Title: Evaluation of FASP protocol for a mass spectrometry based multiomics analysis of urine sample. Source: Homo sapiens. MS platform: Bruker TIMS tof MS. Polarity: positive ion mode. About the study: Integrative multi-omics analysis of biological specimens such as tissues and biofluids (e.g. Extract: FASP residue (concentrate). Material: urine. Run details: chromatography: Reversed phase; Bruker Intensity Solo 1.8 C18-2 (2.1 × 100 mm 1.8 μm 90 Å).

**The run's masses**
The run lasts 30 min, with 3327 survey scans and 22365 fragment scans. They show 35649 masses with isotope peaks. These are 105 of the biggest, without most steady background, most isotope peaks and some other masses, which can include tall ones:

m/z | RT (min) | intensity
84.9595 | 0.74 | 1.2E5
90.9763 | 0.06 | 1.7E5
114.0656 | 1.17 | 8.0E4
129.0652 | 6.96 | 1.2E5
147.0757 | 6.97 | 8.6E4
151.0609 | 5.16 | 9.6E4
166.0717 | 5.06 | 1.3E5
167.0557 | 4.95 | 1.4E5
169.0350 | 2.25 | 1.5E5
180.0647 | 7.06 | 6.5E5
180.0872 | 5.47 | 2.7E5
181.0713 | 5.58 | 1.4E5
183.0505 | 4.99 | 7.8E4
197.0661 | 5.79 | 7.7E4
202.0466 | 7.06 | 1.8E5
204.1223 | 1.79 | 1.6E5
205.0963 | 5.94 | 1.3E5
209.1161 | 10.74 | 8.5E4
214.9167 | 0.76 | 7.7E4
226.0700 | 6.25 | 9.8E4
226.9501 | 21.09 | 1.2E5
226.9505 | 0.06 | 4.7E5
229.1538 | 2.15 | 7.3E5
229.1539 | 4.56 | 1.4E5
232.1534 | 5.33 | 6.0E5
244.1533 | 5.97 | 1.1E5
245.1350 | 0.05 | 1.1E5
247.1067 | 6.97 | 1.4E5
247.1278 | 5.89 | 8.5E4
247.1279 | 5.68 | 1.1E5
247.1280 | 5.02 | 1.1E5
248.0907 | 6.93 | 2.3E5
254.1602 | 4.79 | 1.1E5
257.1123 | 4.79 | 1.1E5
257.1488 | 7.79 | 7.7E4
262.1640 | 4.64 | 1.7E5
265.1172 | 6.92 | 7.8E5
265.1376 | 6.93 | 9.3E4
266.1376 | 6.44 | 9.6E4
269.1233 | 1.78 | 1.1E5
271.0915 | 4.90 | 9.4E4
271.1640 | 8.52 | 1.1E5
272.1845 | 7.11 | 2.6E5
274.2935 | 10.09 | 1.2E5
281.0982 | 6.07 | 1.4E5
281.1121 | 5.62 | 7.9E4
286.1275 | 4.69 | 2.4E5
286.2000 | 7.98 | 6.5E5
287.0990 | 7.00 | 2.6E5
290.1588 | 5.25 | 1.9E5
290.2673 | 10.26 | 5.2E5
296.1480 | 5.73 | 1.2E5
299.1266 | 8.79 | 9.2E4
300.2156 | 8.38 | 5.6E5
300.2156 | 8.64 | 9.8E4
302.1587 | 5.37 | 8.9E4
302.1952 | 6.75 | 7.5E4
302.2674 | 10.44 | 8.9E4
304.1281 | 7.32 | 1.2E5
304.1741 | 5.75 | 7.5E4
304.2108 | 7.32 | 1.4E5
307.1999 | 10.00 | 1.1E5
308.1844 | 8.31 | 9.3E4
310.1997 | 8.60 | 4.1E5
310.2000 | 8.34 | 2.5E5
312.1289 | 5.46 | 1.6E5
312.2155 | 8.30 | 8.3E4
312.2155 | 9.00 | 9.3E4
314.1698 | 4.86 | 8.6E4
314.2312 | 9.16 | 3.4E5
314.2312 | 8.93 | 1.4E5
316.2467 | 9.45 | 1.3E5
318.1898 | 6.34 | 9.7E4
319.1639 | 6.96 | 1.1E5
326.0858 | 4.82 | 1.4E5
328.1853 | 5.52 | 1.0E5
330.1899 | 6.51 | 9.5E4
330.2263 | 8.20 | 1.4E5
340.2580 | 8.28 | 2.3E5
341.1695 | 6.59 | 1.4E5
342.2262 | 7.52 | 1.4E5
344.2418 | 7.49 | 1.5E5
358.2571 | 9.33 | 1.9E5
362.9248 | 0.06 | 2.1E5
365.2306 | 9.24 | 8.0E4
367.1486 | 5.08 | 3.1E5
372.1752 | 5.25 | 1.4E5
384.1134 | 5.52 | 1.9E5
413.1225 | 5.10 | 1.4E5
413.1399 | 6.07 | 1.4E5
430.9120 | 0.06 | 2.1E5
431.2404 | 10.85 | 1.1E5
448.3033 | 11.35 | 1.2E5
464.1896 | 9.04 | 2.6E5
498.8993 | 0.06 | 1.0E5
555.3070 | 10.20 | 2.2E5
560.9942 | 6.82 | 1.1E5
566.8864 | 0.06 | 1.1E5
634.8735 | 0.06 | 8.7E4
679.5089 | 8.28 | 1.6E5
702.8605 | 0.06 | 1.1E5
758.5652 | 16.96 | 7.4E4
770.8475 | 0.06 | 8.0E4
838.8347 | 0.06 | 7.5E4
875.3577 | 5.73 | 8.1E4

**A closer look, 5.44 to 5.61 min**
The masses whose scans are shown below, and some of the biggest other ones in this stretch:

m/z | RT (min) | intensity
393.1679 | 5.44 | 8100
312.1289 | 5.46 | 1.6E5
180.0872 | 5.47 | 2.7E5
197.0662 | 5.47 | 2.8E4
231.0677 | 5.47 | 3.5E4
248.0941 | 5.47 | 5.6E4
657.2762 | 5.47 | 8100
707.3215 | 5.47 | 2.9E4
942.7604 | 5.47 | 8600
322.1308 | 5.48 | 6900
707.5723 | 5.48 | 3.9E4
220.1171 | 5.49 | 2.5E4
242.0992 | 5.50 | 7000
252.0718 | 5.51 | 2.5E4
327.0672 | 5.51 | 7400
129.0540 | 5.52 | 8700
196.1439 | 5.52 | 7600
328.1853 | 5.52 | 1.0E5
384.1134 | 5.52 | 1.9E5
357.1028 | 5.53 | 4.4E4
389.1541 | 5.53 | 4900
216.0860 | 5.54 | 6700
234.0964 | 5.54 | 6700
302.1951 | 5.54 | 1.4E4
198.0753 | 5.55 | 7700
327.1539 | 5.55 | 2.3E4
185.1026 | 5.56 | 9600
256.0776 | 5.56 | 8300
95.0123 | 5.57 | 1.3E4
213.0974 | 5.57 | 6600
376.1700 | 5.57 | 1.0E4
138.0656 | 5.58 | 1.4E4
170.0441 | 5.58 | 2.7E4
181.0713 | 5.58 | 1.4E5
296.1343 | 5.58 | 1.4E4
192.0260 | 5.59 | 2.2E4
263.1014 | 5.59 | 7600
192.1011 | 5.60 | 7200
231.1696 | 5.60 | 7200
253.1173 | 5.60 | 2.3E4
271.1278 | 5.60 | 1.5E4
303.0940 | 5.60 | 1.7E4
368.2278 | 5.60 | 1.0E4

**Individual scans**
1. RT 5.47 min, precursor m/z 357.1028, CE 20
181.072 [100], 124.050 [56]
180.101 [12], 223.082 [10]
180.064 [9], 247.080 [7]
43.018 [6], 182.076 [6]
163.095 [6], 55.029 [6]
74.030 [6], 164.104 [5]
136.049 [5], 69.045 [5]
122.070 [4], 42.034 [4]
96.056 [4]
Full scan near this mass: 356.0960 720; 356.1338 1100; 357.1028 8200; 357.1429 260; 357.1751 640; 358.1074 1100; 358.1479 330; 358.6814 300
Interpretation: Likely formula C13H16N4O8 ([M+H]+, ion C13H17N4O8+). (p = 0.77).
Peak assignments: 42.034 = C2H4N+; 43.018 = C2H3O+; 55.029 = C2H3N2+; 69.045 = C3H5N2+; 96.056 = C4H6N3+; 122.070 = C6H8N3+; 124.050 = C5H6N3O+; 180.101 = C10H14NO2+ (C3H3N3O6 lost); 181.072 = C7H9N4O2+ (C6H8O6 lost); 223.082 = C9H11N4O3+ (C4H6O5 lost); 247.080 = C10H15O7+ (C3H2N4O lost)

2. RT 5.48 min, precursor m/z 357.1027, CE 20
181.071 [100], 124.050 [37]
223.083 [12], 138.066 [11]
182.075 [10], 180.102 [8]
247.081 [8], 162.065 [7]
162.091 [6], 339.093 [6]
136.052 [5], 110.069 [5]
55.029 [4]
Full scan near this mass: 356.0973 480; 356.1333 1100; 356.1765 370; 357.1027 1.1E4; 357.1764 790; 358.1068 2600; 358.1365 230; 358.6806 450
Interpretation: Likely formula C13H16N4O8 ([M+H]+, ion C13H17N4O8+). (p = 0.79).
Peak assignments: 55.029 = C2H3N2+; 124.050 = C5H6N3O+; 138.066 = C6H8N3O+; 162.065 = C8H8N3O+ (C5H9NO7 lost); 162.091 = C10H12NO+ (C3H5N3O7 lost); 180.102 = C10H14NO2+ (C3H3N3O6 lost); 181.071 = C7H9N4O2+ (C6H8O6 lost); 223.083 = C11H13NO4+•; 339.093 = C13H15N4O7+ (H2O lost)

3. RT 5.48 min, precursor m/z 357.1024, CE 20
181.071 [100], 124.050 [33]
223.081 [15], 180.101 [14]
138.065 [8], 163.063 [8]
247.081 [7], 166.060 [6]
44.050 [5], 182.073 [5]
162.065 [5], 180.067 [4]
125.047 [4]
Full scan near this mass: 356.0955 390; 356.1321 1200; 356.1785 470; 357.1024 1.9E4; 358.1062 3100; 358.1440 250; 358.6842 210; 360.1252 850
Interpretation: Likely formula C13H16N4O8 ([M+H]+, ion C13H17N4O8+). (p = 0.79).
Peak assignments: 124.050 = C5H6N3O+; 138.065 = C6H8N3O+; 166.060 = C7H8N3O2+ (C6H9NO6 lost); 180.101 = C10H14NO2+ (C3H3N3O6 lost); 181.071 = C7H9N4O2+ (C6H8O6 lost)

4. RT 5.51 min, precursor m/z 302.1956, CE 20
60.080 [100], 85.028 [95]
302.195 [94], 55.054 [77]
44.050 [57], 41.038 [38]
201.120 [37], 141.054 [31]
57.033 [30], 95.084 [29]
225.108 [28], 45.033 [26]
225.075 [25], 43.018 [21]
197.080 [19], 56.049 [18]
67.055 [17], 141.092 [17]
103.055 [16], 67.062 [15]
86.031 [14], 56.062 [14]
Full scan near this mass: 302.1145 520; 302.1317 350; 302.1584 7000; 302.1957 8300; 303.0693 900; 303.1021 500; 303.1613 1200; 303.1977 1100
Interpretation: The ion is C15H28NO5+. This scan alone may not settle the call. (p = 0.94) The spectrum may be mixed.
Peak assignments: 41.038 = C3H5+; 43.018 = C2H3O+; 44.050 = C2H6N+; 45.033 = C2H5O+; 55.054 = C4H7+; 56.049 = C3H6N+; 57.033 = C3H5O+; 60.080 = C3H10N+; 67.055 = C5H7+; 85.028 = C4H5O2+; 95.084 = C7H11+; 103.055 = C8H7+; 141.054 = C7H9O3+ (C8H19NO2 lost); 302.195 = C15H28NO5+ precursor

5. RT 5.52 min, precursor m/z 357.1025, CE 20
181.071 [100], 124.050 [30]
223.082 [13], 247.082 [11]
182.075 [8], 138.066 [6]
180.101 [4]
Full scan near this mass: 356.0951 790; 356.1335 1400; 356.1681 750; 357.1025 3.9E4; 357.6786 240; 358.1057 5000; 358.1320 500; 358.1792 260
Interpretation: Likely formula C13H16N4O8 ([M+H]+, ion C13H17N4O8+). (p = 0.80).
Peak assignments: 124.050 = C5H6N3O+; 138.066 = C6H8N3O+; 180.101 = C10H14NO2+ (C3H3N3O6 lost); 181.071 = C7H9N4O2+ (C6H8O6 lost); 223.082 = C9H11N4O3+ (C4H6O5 lost); 247.082 = C11H11N4O3+ (C2H6O5 lost)

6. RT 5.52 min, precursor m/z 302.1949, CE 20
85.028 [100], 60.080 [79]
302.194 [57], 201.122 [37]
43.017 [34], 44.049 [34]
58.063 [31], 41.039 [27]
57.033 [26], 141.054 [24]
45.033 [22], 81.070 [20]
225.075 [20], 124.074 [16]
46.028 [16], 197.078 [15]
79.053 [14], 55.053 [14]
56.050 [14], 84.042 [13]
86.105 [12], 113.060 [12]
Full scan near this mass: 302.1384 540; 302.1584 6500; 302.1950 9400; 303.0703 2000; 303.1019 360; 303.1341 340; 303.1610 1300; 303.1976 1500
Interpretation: acylcarnitine; CAR 8:1;O; C15H27NO5; [M+H]+. Only the carbons, unsaturation and extra oxygens of the chain are known.
Peak assignments: 41.039 = C3H5+; 43.017 = C2H3O+; 44.049 = C2H6N+; 45.033 = C2H5O+; 46.028 = CH4NO+; 56.050 = C3H6N+; 57.033 = C3H5O+; 60.080 = C3H10N+; 79.053 = C6H7+; 81.070 = C6H9+; 85.028 = C4H5O2+; 113.060 = C6H9O2+ (C9H19NO3 lost); 141.054 = C7H9O3+ (C8H19NO2 lost); 302.194 = C15H28NO5+ precursor

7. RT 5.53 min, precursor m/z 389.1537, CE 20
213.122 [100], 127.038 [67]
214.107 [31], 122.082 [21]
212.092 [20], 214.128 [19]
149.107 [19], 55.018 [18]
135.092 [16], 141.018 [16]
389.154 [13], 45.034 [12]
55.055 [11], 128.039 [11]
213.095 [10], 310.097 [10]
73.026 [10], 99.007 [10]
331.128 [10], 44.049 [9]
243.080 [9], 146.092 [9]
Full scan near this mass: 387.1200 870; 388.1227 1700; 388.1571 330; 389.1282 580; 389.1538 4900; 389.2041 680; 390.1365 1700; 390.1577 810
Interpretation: Losses from the precursor: C6H8O6 to 213.122. Low-mass fragments fit 149.107 C9H13N2+, 146.092 C5H12N3O2+, 99.007 C4H3O3+, 55.018 C3H3O+, 45.034 C2H5O+, 44.049 C2H6N+. Formula: undetermined. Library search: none.

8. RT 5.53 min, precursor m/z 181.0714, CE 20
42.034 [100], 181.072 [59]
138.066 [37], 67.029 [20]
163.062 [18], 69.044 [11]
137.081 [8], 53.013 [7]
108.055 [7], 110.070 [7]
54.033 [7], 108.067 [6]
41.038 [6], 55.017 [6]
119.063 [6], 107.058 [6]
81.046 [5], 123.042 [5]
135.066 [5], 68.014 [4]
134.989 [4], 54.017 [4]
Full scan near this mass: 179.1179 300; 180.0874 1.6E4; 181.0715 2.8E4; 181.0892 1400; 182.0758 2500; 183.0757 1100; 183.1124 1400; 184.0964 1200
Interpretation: The ion is C7H9N4O2+. (p = 1.00). Likely class: Imidazopyrimidines.
Peak assignments: 41.038 = C3H5+ (C4H4N4O2 lost); 42.034 = C2H4N+ (C5H5N3O2 lost); 53.013 = C2HN2+ (C5H8N2O2 lost); 54.033 = C3H4N+ (C4H5N3O2 lost); 55.017 = C3H3O+ (C4H6N4O lost); 67.029 = C3H3N2+ (C4H6N2O2 lost); 68.014 = C3H2NO+ (C4H7N3O lost); 69.044 = C3H5N2+ (C4H4N2O2 lost); 108.055 = C5H6N3+ (C2H3NO2 lost); 110.070 = C5H8N3+ (C2HNO2 lost); 135.066 = C6H7N4+ (CH2O2 lost); 137.081 = C6H9N4+ (CO2 lost); 138.066 = C6H8N3O+ (HNCO lost); 163.062 = C7H7N4O+ (H2O lost); 181.072 = C7H9N4O2+ precursor

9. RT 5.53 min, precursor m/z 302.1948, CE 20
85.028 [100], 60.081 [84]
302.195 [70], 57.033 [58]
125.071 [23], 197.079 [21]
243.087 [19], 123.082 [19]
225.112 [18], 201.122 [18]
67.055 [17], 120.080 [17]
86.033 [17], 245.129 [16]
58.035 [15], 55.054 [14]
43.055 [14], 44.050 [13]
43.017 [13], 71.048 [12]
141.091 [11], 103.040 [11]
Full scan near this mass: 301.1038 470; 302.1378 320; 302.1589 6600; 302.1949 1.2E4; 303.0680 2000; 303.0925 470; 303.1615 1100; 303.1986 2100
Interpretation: CAR 8:1;O, C15H27NO5, [M+H]+; acylcarnitine by its class-specific fragments.
Peak assignments: 43.017 = C2H3O+; 43.055 = C3H7+; 44.050 = C2H6N+; 55.054 = C4H7+; 57.033 = C3H5O+; 60.081 = C3H10N+; 67.055 = C5H7+; 71.048 = C4H7O+; 85.028 = C4H5O2+; 120.080 = C8H10N+; 141.091 = C8H13O2+ (C7H15NO3 lost); 225.112 = C12H17O4+; 302.195 = C15H28NO5+ precursor

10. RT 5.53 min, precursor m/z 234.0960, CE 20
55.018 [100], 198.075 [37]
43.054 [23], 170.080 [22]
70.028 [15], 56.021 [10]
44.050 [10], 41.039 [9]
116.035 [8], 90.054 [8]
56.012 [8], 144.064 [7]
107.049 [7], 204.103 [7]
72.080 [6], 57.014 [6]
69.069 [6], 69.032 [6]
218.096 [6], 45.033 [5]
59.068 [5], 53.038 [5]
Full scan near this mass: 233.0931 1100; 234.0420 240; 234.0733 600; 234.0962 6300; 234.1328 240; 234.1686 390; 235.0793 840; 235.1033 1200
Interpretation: Likely formula C9H15NO6 ([M+H]+, ion C9H16NO6+). (p = 0.95).
Peak assignments: 41.039 = C3H5+ (C6H11NO6 lost); 43.054 = C3H7+ (C6H9NO6 lost); 44.050 = C2H6N+ (C7H10O6 lost); 45.033 = C2H5O+ (C7H11NO5 lost); 53.038 = C4H5+ (C5H11NO6 lost); 55.018 = C3H3O+ (C6H13NO5 lost); 69.069 = C5H9+ (C4H7NO6 lost); 70.028 = C3H4NO+ (C6H12O5 lost); 72.080 = C4H10N+ (C5H6O6 lost); 90.054 = C3H8NO2+ (C6H8O4 lost); 107.049 = C7H7O+; 170.080 = C8H12NO3+ (CH2O2 + H2O lost); 198.075 = C9H12NO4+ (2 H2O lost)

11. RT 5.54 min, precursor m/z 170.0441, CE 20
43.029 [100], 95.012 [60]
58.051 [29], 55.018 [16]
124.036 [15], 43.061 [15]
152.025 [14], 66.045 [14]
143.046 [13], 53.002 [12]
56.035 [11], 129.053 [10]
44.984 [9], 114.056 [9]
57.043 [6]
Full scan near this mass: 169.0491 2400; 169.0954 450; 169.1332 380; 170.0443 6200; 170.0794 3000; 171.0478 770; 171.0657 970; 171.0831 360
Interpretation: Ion formula probably C7H8NO4+. Some main peaks are unassigned, so the spectrum may be mixed.

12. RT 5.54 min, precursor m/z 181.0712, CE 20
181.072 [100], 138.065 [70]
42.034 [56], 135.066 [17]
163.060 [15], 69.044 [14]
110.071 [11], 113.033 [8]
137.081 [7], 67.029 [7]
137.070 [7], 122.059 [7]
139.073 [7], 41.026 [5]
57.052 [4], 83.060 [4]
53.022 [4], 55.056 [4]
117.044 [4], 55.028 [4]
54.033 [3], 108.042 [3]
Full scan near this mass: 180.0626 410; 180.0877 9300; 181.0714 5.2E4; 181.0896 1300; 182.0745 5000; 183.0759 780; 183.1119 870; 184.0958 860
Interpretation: C7H8N4O2, [M+H]+: Theobromine or an isomer (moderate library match). Cn1cnc2c1c(=O)[nH]c(=O)n2C.
Peak assignments: 42.034 = C2H4N+ (C5H5N3O2 lost); 67.029 = C3H3N2+ (C4H6N2O2 lost); 69.044 = C3H5N2+ (C4H4N2O2 lost); 83.060 = C4H7N2+ (C3H2N2O2 lost); 110.071 = C5H8N3+ (C2HNO2 lost); 113.033 = C4H5N2O2+ (C3H4N2 lost); 135.066 = C6H7N4+ (CH2O2 lost); 137.081 = C6H9N4+ (CO2 lost); 138.065 = C6H8N3O+ (HNCO lost); 163.060 = C7H7N4O+ (H2O lost); 181.072 = C7H9N4O2+ precursor

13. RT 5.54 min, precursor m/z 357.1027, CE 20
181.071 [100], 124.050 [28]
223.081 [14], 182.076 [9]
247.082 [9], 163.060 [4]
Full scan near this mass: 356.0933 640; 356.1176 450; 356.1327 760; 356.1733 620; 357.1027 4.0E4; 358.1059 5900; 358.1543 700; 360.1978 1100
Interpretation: Likely formula C13H16N4O8 ([M+H]+, ion C13H17N4O8+). (p = 0.79).
Peak assignments: 124.050 = C5H6N3O+; 163.060 = C7H7N4O+ (C6H10O7 lost); 181.071 = C7H9N4O2+ (C6H8O6 lost); 247.082 = C11H11N4O3+ (C2H6O5 lost)

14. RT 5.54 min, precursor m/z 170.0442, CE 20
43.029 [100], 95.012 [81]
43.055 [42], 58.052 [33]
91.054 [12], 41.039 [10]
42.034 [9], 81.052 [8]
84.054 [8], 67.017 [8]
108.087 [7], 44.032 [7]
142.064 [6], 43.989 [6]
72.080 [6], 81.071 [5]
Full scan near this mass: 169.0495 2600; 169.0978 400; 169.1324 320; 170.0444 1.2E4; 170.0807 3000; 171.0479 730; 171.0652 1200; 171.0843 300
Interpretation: The ion is C7H8NO4+. This scan alone may not settle the call.

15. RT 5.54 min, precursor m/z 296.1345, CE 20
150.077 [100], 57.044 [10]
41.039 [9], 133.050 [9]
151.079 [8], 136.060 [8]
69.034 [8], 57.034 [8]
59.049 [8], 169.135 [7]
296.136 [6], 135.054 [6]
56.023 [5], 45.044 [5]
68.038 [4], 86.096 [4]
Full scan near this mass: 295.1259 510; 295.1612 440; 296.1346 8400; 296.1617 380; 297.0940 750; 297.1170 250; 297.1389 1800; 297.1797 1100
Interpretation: Likely formula C12H17N5O4 ([M+H]+, ion C12H18N5O4+). This scan alone may not settle the call. (p = 0.90).
Peak assignments: 41.039 = C3H5+; 57.034 = C3H5O+; 57.044 = C2H5N2+; 59.049 = C3H7O+; 69.034 = C4H5O+; 86.096 = C5H12N+; 133.050 = C6H5N4+ (C6H13NO4 lost); 135.054 = C7H7N2O+ (C5H11N3O3 lost); 136.060 = C4H10NO4+ (C8H8N4 lost); 150.077 = C6H8N5+ (C6H10O4 lost); 296.136 = C12H18N5O4+ precursor

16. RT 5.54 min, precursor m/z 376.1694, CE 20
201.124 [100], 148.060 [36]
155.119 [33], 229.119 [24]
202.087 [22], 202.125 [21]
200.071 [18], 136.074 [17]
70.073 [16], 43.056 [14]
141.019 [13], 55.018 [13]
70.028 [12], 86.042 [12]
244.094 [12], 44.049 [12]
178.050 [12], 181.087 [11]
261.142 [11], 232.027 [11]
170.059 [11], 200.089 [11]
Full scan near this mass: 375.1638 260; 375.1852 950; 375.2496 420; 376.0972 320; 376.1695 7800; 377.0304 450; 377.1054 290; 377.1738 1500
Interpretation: Ion formula probably C15H26N3O8+. This scan alone may not settle the call.

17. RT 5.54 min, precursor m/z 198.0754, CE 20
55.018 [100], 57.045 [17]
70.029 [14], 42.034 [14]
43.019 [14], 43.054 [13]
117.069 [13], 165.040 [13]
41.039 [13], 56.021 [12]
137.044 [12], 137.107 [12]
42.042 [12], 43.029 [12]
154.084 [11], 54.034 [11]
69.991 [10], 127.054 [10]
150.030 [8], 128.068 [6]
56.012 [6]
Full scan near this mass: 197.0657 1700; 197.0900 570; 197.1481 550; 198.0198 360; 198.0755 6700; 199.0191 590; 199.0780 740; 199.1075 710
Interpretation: Appears at about the same time as scan 10, and together they fit one molecule, C9H15NO6, as [M+H]+ there and [M+H-2H2O]+ here. So this ion is probably C9H12NO4+.
Peak assignments: 41.039 = C3H5+ (C6H7NO4 lost); 42.034 = C2H4N+ (C7H8O4 lost); 43.019 = C2H3O+ (C7H9NO3 lost); 43.054 = C3H7+ (C6H5NO4 lost); 54.034 = C3H4N+ (C6H8O4 lost); 55.018 = C3H3O+ (C6H9NO3 lost); 56.012 = C2H2NO+ (C7H10O3 lost); 70.029 = C3H4NO+ (C6H8O3 lost); 165.040 = C8H7NO3+•

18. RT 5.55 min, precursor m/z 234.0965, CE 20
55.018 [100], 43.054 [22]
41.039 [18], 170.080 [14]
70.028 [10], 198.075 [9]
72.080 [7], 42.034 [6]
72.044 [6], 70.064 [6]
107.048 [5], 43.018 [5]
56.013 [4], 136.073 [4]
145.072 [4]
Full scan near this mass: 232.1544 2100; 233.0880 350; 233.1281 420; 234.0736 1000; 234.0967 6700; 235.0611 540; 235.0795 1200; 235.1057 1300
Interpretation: Likely formula C9H15NO6 ([M+H]+, ion C9H16NO6+). (p = 0.95). Likely class: Carboxylic acids and derivatives.
Peak assignments: 41.039 = C3H5+ (C6H11NO6 lost); 42.034 = C2H4N+ (C7H12O6 lost); 43.018 = C2H3O+ (C7H13NO5 lost); 43.054 = C3H7+ (C6H9NO6 lost); 55.018 = C3H3O+ (C6H13NO5 lost); 56.013 = C2H2NO+ (C7H14O5 lost); 70.028 = C3H4NO+ (C6H12O5 lost); 72.044 = C3H6NO+ (C6H10O5 lost); 72.080 = C4H10N+ (C5H6O6 lost); 107.048 = C7H7O+; 170.080 = C8H12NO3+ (CH2O2 + H2O lost); 198.075 = C9H12NO4+ (2 H2O lost)

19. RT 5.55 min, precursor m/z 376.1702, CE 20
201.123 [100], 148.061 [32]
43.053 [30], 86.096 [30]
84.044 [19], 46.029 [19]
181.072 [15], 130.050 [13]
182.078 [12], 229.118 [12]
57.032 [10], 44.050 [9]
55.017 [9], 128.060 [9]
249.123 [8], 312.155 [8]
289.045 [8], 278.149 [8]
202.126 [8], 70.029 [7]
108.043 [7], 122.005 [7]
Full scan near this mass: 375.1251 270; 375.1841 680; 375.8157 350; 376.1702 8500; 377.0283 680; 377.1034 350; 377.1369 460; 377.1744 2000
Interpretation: Ion formula probably C15H26N3O8+. (p = 0.81).
Peak assignments: 43.053 = C3H7+; 44.050 = C2H6N+; 46.029 = CH4NO+; 55.017 = C3H3O+; 70.029 = C3H4NO+; 84.044 = C4H6NO+; 86.096 = C5H12N+; 130.050 = C5H8NO3+; 148.061 = C5H10NO4+; 201.123 = C9H17N2O3+ (C6H9NO5 lost); 229.118 = C10H17N2O4+ (C5H9NO4 lost); 249.123 = C13H17N2O3+; 278.149 = C14H20N3O3+; 312.155 = C14H22N3O5+ (CH2O2 + H2O lost)
Chance of each structure for C15H25N3O8 [M+H]+: 0.18 Asp-Ile-Glu, CCC(C)C(NC(=O)C(N)CC(=O)O)C(=O)NC(CCC(=O)O)C(=O)O; 0.17 Ile-Asp-Glu, CCC(C)C(N)C(=O)NC(CC(=O)O)C(=O)NC(CCC(=O)O)C(=O)O; 0.08 Leu-Asp-Glu, CC(C)CC(N)C(=O)NC(CC(=O)O)C(=O)NC(CCC(=O)O)C(=O)O; 0.05 Asp-Leu-Glu, CC(C)CC(NC(=O)C(N)CC(=O)O)C(=O)NC(CCC(=O)O)C(=O)O; 0.52 other

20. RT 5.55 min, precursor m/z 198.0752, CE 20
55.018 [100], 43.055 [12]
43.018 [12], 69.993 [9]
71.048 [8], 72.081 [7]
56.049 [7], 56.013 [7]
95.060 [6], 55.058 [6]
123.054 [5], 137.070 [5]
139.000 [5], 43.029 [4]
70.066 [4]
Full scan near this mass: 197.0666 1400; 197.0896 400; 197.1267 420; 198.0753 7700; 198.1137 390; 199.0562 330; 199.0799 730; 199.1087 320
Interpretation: Elutes with scan 10, and together they fit one molecule, C9H15NO6, as [M+H]+ there and [M+H-2H2O]+ here. The ion is then C9H12NO4+.
Peak assignments: 43.018 = C2H3O+ (C7H9NO3 lost); 55.018 = C3H3O+ (C6H9NO3 lost); 56.013 = C2H2NO+ (C7H10O3 lost); 56.049 = C3H6N+ (C6H6O4 lost); 70.066 = C4H8N+ (C5H4O4 lost); 71.048 = C4H7O+ (C5H5NO3 lost)

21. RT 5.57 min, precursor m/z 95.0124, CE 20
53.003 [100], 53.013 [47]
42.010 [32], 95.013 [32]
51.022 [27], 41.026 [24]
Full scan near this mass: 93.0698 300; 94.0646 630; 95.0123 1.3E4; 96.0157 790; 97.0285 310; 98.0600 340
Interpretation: Comes out with scan 14, which has this ion among its fragments, so it may be a piece broken off in the ion source. Without that clue: Ion formula probably C5H3O2+. Possibly formed in the source. (p = 0.68).
Peak assignments: 51.022 = C4H3+ (CO2 lost); 53.003 = C3HO+ (C2H2O lost); 95.013 = C5H3O2+ precursor

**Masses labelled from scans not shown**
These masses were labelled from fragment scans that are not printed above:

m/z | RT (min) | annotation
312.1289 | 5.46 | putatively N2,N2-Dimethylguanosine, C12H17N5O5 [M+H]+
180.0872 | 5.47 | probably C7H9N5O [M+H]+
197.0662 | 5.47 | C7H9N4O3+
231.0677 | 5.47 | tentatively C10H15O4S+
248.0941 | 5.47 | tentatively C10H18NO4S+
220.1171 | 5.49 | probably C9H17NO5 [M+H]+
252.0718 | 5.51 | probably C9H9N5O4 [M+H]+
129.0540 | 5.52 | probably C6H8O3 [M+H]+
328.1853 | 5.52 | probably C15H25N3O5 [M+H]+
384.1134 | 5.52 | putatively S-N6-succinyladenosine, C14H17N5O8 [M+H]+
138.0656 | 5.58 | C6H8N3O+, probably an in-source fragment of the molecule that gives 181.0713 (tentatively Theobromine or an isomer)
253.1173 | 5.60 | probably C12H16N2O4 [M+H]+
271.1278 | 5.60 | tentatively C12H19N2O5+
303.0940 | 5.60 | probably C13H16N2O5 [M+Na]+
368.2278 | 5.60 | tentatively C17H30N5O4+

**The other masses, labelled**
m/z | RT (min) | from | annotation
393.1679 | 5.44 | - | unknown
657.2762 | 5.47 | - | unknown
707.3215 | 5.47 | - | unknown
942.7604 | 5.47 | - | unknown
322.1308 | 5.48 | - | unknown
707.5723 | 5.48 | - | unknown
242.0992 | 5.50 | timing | probably [M+Na]+ of the molecule that gives 220.1171 (C9H17NO5)
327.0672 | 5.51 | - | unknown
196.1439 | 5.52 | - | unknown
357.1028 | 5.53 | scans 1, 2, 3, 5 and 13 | probably C13H16N4O8 [M+H]+
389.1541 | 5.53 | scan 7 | unknown
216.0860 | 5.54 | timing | probably [M+H-H2O]+ of the molecule that gives 234.0964 (C9H15NO6)
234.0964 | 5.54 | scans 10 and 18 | probably C9H15NO6 [M+H]+
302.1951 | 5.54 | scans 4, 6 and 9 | CAR 8:1;O, C15H27NO5 [M+H]+
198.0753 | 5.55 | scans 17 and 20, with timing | probably [M+H-2H2O]+ of the molecule that gives 234.0964 (C9H15NO6)
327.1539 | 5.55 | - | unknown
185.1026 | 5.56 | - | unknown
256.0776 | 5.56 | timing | probably [M+Na]+ of the molecule that gives 234.0964 (C9H15NO6)
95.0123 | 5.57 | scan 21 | tentatively C5H3O2+
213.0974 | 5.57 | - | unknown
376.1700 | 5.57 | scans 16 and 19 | tentatively C15H26N3O8+
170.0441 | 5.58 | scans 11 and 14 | tentatively C7H8NO4+ (the spectrum may be mixed)
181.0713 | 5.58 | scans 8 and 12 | tentatively Theobromine or an isomer, C7H8N4O2 [M+H]+
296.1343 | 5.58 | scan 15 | probably C12H17N5O4 [M+H]+
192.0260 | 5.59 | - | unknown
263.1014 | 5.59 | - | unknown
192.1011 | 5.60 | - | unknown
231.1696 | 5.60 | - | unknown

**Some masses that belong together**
- At 5.49 min, 2 masses probably come from one molecule, C9H17NO5: 220.1171 [M+H]+ and 242.0992 [M+Na]+.
- At 5.54 min, 4 masses probably come from one molecule, C9H15NO6: 234.0964 [M+H]+, 256.0776 [M+Na]+, 216.0860 [M+H-H2O]+ and 198.0753 [M+H-2H2O]+.
- At 5.58 min, 2 masses probably come from one molecule, tentatively Theobromine or an isomer (C7H8N4O2): 181.0713 [M+H]+ and 138.0656 fragment.